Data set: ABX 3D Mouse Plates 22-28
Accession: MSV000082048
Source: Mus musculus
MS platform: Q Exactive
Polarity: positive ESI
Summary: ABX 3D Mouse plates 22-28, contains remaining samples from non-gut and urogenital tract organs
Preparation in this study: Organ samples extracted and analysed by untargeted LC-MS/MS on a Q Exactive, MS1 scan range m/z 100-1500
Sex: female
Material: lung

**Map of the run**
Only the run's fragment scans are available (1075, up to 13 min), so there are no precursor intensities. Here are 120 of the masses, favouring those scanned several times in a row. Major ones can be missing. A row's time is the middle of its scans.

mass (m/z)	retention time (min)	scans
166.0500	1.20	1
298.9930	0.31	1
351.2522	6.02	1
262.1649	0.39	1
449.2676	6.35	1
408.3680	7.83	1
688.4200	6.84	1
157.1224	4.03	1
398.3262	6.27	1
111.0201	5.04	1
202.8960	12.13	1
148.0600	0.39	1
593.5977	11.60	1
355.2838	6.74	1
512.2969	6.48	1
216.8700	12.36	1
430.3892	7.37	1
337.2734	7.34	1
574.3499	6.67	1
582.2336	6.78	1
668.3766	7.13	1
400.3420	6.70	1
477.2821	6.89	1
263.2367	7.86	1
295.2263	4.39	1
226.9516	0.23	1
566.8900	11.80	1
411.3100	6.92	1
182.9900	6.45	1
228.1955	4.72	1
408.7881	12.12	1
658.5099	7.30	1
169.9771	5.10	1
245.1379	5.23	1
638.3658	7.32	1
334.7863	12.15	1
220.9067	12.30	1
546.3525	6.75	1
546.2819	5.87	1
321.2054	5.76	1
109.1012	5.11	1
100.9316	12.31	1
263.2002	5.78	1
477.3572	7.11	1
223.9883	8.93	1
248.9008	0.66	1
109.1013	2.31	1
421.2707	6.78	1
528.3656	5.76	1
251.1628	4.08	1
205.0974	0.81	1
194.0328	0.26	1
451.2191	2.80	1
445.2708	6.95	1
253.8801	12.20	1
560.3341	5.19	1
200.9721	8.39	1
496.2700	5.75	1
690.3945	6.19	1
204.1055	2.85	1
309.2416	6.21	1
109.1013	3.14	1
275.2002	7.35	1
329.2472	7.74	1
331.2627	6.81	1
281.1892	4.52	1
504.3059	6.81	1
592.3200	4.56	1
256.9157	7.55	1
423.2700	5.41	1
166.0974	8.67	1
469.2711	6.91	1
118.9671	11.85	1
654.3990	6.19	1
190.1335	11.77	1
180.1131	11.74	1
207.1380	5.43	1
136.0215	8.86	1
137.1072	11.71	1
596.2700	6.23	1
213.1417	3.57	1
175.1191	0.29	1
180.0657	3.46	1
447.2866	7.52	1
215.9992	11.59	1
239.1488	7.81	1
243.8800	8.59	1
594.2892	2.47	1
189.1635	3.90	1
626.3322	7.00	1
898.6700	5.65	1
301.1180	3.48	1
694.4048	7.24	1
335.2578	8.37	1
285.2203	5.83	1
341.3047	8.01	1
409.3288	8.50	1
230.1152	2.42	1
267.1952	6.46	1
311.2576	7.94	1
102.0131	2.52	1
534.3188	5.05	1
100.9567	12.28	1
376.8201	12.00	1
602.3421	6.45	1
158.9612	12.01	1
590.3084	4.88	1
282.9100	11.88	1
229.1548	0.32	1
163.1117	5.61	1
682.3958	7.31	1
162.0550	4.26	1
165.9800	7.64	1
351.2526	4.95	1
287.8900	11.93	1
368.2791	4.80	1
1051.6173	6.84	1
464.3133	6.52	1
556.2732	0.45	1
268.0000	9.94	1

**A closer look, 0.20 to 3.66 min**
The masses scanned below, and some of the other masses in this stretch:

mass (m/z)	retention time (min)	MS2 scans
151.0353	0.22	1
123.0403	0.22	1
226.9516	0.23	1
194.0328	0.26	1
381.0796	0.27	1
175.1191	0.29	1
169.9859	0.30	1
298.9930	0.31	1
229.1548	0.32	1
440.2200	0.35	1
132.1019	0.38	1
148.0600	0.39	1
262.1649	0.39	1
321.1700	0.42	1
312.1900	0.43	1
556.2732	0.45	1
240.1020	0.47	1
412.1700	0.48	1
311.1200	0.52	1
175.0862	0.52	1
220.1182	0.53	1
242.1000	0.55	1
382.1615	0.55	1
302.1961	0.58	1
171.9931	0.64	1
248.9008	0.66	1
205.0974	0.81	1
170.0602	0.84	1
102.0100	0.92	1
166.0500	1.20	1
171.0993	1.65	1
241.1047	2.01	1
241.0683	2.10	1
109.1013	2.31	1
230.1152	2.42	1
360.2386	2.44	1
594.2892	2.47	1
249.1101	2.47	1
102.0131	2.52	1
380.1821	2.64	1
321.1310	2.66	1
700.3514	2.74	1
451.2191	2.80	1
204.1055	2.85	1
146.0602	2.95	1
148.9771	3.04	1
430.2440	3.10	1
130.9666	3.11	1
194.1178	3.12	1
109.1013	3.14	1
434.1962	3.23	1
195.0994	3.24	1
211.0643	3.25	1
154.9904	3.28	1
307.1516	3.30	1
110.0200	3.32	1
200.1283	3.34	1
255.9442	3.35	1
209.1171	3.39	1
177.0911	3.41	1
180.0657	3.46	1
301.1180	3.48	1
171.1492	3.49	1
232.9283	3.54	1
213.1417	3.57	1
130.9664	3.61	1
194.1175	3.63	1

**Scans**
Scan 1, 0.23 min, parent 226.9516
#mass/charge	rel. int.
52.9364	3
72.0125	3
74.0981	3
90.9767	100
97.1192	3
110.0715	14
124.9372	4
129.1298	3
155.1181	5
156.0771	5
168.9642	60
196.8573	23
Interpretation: Likely salt cluster ion. A better scan would help confirm this.

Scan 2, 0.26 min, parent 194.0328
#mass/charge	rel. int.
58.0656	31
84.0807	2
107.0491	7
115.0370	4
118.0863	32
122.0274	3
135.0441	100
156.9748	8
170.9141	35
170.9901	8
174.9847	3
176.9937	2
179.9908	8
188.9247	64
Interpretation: Best ion formula, uncertain: C6H9KN3O2+. This ion alone may not settle the call.

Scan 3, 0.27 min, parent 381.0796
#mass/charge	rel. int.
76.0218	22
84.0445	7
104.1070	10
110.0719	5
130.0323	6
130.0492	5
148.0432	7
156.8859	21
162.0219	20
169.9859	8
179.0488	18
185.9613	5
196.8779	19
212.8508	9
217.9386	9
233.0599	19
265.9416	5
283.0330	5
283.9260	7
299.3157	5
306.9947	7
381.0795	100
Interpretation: Small ions: 104.1070 C5H14NO+, 84.0445 C4H6NO+.

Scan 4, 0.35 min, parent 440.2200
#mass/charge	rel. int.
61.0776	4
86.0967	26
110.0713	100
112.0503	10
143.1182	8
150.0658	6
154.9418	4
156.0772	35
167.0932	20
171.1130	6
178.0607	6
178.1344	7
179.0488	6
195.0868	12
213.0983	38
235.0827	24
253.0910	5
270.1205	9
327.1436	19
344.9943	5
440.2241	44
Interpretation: Small ions: 171.1130 C8H15N2O2+, 143.1182 C7H15N2O+, 112.0503 C4H6N3O+, 110.0713 C5H8N3+, 86.0967 C5H12N+.

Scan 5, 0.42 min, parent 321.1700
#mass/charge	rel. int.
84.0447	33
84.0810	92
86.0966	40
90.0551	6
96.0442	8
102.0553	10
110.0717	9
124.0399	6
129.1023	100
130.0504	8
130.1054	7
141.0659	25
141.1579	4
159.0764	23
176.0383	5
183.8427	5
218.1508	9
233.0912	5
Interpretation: Small ions: 159.0764 C6H11N2O3+, 141.0659 C6H9N2O2+, 130.0504 C5H8NO3+, 129.1023 C6H13N2O+, 102.0553 C4H8NO2+, 96.0442 C5H6NO+, 90.0551 C3H8NO2+, 86.0966 C5H12N+, 84.0810 C5H10N+, 84.0447 C4H6NO+.

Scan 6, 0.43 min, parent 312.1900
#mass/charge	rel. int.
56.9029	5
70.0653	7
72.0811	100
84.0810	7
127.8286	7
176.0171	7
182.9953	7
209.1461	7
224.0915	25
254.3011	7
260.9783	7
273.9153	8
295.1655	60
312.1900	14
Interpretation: Likely formula C15H25N3O4 ([M+H]+, ion C15H26N3O4+).
Peak formulas, by exact mass: 312.1900 precursor; 295.1655 C15H23N2O4+ loss of NH3; 224.0915 C11H14NO4+ loss of C4H12N2; 84.0810 C5H10N+; 72.0811 C4H10N+; 70.0653 C4H8N+

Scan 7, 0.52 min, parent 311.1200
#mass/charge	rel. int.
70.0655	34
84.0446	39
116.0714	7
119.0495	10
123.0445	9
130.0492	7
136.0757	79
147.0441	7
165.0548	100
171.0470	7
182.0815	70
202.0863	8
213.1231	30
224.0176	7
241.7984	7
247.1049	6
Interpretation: Small ions: 136.0757 C8H10NO+, 130.0492 C5H8NO3+, 123.0445 C7H7O2+, 84.0446 C4H6NO+, 70.0655 C4H8N+.

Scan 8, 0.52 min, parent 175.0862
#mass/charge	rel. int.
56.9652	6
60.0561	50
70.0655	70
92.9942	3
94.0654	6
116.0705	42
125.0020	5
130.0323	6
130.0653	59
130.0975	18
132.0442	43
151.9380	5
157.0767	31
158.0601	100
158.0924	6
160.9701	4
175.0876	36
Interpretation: Likely formula C10H10N2O ([M+H]+, ion C10H11N2O+).
Peak formulas, by exact mass: 175.0876 precursor; 158.0601 C10H8NO+ loss of NH3; 157.0767 C10H9N2+ loss of H2O; 132.0442 C8H6NO+ loss of C2H5N; 130.0653 C9H8N+ loss of CH3NO; 94.0654 C6H8N+ loss of C4H3NO; 70.0655 C4H8N+ loss of C6H3NO

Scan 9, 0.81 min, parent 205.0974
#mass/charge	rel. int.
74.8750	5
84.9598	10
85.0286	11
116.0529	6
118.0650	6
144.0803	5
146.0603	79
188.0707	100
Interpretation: Likely Tryptophan, NC(Cc1c[nH]c2ccccc12)C(=O)O (C11H12N2O2, [M+H]+).
Peak formulas, by exact mass: 188.0707 C11H10NO2+ loss of NH3; 146.0603 C9H8NO+ loss of C2H5NO; 144.0803 C10H10N+ loss of CH3NO2; 118.0650 C8H8N+ loss of C3H5NO2; 85.0286 C4H5O2+ loss of C7H8N2
Candidates for C11H12N2O2 [M+H]+, with the chance of each: 0.82 Tryptophan, NC(Cc1c[nH]c2ccccc12)C(=O)O; 0.18 not listed

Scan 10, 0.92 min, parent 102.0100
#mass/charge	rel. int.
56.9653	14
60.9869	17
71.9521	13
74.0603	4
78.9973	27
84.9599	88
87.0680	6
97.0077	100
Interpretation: Reads as calcium adduct ion (CaCH6N2O+).

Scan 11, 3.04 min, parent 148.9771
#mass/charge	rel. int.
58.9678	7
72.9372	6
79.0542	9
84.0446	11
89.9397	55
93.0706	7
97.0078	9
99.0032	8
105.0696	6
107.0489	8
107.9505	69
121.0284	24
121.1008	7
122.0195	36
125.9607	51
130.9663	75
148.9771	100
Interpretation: Reads as iron adduct ion (FeC2H7NO3+).

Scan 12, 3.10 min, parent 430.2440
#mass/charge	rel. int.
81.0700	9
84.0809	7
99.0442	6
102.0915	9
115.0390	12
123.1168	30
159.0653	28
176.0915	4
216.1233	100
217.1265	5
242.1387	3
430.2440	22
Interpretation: Likely COC(=O)CCC(=O)OCCN1C(C)(C)CC(OC(=O)CCC(=O)OC)CC1(C)C (C21H35NO8, [M+H]+).
Peak formulas, by exact mass: 430.2440 precursor; 216.1233 C10H18NO4+; 159.0653 C7H11O4+; 123.1168 C9H15+; 115.0390 C5H7O3+; 102.0915 C5H12NO+; 99.0442 C5H7O2+; 84.0809 C5H10N+ tetrahydropyridinium (piperidine type); 81.0700 C6H9+
Candidates for C21H35NO8 [M+H]+, with the chance of each: 0.78 COC(=O)CCC(=O)OCCN1C(C)(C)CC(OC(=O)CCC(=O)OC)CC1(C)C; 0.22 not listed

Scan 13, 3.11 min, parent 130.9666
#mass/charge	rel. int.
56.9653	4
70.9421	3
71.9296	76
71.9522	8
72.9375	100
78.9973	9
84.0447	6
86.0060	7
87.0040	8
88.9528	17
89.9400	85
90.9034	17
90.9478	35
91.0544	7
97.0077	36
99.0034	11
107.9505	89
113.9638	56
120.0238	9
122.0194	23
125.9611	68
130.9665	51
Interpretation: Reads as iron adduct ion (FeC2H5NO2+).

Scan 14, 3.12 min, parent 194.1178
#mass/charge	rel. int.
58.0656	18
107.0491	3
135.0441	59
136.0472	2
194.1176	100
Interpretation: [M]+ of C11H16NO2; best candidate, uncertain: (4-carboxyphenyl)methyl-trimethylazanium, C[N+](C)(C)Cc1ccc(C(=O)O)cc1.
Peak formulas, by exact mass: 194.1176 precursor; 135.0441 C8H7O2+ loss of C3H9N; 107.0491 C7H7O+ loss of C4H9NO; 58.0656 C3H8N+ loss of C8H8O2
Candidates for C11H16NO2 [M]+, with the chance of each: 0.58 (4-carboxyphenyl)methyl-trimethylazanium, C[N+](C)(C)Cc1ccc(C(=O)O)cc1; 0.06 (3-carboxyphenyl)methyl-trimethylazanium, C[N+](C)(C)Cc1cccc(C(=O)O)c1; 0.36 not listed

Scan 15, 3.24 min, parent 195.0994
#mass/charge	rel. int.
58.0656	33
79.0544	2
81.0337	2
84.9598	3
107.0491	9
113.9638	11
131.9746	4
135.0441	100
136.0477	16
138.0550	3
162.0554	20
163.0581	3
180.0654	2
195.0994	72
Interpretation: Best ion formula, uncertain: C9H16NaO3+. This ion alone may not settle the call.

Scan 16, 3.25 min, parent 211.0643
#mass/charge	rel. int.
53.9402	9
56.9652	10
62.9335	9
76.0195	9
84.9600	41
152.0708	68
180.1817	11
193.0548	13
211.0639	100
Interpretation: Mass differences fit H2O to 193.0548. Small ions: 152.0708 C8H10NO2+.

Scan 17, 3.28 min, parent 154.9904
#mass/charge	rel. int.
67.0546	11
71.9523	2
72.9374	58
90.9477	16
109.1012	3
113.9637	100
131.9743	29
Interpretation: Likely inorganic or metal-containing ion.

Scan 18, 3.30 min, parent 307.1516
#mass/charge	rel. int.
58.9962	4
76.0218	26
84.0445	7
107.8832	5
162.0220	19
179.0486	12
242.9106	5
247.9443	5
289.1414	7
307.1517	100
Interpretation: Composition C15H24NaO5+; not identified further. A better scan would help confirm this.

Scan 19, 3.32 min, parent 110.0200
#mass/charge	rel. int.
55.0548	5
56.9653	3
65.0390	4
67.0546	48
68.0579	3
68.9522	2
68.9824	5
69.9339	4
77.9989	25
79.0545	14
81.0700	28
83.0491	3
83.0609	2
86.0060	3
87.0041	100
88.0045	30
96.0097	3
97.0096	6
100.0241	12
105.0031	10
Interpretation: Likely inorganic or metal-containing ion.

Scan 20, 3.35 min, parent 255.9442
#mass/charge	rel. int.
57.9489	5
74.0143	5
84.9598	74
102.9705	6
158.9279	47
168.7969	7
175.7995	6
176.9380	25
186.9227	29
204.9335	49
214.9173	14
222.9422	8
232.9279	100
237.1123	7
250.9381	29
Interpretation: Likely inorganic or metal-containing ion.

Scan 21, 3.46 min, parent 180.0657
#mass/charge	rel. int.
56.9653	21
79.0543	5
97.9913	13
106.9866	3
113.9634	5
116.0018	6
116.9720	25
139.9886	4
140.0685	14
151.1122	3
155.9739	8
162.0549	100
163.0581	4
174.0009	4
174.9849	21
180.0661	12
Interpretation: Likely formula C9H9NO3 ([M+H]+, ion C9H10NO3+).
Peak formulas, by exact mass: 180.0661 precursor; 162.0549 C9H8NO2+ loss of H2O; 79.0543 C6H7+ loss of C3H3NO3
Candidates for C9H9NO3 [M+H]+, with the chance of each: 0.11 O=C(O)c1cc2c(nc1O)CCC2; 0.03 7-(hydroxymethyl)-4-methyl-1H-furo[3,4-c]pyridin-3-one, Cc1ncc(CO)c2c1C(=O)OC2; 0.86 not listed

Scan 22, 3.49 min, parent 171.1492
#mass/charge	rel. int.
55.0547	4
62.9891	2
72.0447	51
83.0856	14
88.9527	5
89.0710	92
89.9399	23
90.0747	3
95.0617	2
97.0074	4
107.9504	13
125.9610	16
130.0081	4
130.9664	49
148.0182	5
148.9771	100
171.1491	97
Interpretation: Best ion formula, uncertain: C9H19N2O+.

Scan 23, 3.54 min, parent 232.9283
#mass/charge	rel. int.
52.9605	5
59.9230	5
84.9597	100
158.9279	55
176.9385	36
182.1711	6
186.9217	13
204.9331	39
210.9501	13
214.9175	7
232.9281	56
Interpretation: Likely inorganic or metal-containing ion.

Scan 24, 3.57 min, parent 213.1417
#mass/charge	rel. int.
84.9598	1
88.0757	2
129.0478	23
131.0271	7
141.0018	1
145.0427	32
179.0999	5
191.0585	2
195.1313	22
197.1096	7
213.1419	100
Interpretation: Mass differences fit H2O to 195.1313.

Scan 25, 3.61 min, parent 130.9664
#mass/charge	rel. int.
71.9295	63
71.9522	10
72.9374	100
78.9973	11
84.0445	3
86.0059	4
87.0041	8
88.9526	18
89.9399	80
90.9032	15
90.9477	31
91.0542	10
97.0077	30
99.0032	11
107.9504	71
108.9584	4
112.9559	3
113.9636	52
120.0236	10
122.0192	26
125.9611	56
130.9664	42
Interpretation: Reads as iron adduct ion (FeC2H5NO2+).

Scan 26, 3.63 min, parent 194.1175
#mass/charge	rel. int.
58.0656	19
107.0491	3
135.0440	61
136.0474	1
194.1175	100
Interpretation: [M]+ of C11H16NO2; best candidate, uncertain: (4-carboxyphenyl)methyl-trimethylazanium, C[N+](C)(C)Cc1ccc(C(=O)O)cc1.
Peak formulas, by exact mass: 194.1175 precursor; 135.0440 C8H7O2+ loss of C3H9N; 107.0491 C7H7O+ loss of C4H9NO; 58.0656 C3H8N+ loss of C8H8O2
Candidates for C11H16NO2 [M]+, with the chance of each: 0.58 (4-carboxyphenyl)methyl-trimethylazanium, C[N+](C)(C)Cc1ccc(C(=O)O)cc1; 0.06 (3-carboxyphenyl)methyl-trimethylazanium, C[N+](C)(C)Cc1cccc(C(=O)O)c1; 0.36 not listed

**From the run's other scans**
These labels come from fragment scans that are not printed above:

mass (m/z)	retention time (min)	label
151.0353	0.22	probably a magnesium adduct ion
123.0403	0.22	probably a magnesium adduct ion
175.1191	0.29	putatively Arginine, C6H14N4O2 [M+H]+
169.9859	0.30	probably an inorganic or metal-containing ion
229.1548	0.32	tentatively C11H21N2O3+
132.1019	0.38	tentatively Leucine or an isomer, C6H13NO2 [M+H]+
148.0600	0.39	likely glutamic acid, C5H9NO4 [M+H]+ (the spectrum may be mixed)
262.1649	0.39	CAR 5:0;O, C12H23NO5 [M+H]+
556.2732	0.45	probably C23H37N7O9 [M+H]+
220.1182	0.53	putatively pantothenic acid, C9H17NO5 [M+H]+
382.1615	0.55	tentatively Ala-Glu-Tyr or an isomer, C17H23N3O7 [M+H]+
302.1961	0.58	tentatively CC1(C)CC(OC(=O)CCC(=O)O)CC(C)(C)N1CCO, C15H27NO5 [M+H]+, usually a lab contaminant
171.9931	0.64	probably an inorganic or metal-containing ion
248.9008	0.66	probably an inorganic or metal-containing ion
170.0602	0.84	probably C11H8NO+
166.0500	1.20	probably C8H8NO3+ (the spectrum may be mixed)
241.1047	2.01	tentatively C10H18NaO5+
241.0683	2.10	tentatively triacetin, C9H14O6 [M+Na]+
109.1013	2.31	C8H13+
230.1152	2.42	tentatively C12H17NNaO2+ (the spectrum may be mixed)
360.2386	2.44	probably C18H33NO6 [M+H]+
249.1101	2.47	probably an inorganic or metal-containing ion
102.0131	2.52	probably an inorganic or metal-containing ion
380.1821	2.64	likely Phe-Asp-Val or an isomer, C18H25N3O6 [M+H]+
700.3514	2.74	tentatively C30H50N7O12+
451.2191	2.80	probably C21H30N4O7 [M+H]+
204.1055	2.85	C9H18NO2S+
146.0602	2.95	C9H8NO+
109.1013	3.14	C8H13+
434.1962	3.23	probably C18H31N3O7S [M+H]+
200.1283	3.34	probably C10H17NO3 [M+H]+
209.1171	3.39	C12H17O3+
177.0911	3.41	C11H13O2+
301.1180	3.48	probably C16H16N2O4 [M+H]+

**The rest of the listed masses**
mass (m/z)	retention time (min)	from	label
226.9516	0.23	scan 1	probably a salt cluster ion
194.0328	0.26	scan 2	tentatively C6H9KN3O2+
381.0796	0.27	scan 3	not assigned
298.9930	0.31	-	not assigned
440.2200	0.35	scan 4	not assigned
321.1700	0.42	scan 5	not assigned
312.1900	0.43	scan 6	probably C15H25N3O4 [M+H]+
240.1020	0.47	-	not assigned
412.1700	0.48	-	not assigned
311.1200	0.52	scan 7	not assigned
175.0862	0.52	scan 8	probably C10H10N2O [M+H]+
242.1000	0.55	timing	probably [M+Na]+ of the molecule that gives 220.1182 (putatively pantothenic acid)
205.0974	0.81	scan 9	likely Tryptophan, C11H12N2O2 [M+H]+
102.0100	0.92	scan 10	probably a calcium adduct ion
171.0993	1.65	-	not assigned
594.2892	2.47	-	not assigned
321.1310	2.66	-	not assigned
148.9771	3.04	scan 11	probably an iron adduct ion
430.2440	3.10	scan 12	likely COC(=O)CCC(=O)OCCN1C(C)(C)CC(OC(=O)CCC(=O)OC)CC1(C)C, C21H35NO8 [M+H]+, usually a lab contaminant
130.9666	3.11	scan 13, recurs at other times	probably an iron adduct ion (perhaps background, or a peak's tail)
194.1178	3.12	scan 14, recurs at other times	tentatively (4-carboxyphenyl)methyl-trimethylazanium, C11H16NO2 [M]+, usually a lab contaminant (perhaps background, or a peak's tail)
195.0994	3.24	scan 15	tentatively C9H16NaO3+
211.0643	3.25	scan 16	not assigned
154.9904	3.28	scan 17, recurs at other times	probably an inorganic or metal-containing ion (perhaps background, or a peak's tail)
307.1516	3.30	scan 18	probably C15H24NaO5+
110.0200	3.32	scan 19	probably an inorganic or metal-containing ion
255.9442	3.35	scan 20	probably an inorganic or metal-containing ion
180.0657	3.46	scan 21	probably C9H9NO3 [M+H]+
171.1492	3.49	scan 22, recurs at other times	tentatively C9H19N2O+ (perhaps background, or a peak's tail)
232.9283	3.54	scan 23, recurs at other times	probably an inorganic or metal-containing ion (perhaps background, or a peak's tail)
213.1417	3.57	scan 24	not assigned
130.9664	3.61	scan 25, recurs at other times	probably an iron adduct ion (perhaps background, or a peak's tail)
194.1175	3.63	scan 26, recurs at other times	tentatively (4-carboxyphenyl)methyl-trimethylazanium, C11H16NO2 [M]+, usually a lab contaminant (perhaps background, or a peak's tail)

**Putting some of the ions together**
- At 0.53 min, 2 masses probably come from one molecule, putatively pantothenic acid (C9H17NO5): 220.1182 [M+H]+ and 242.1000 [M+Na]+.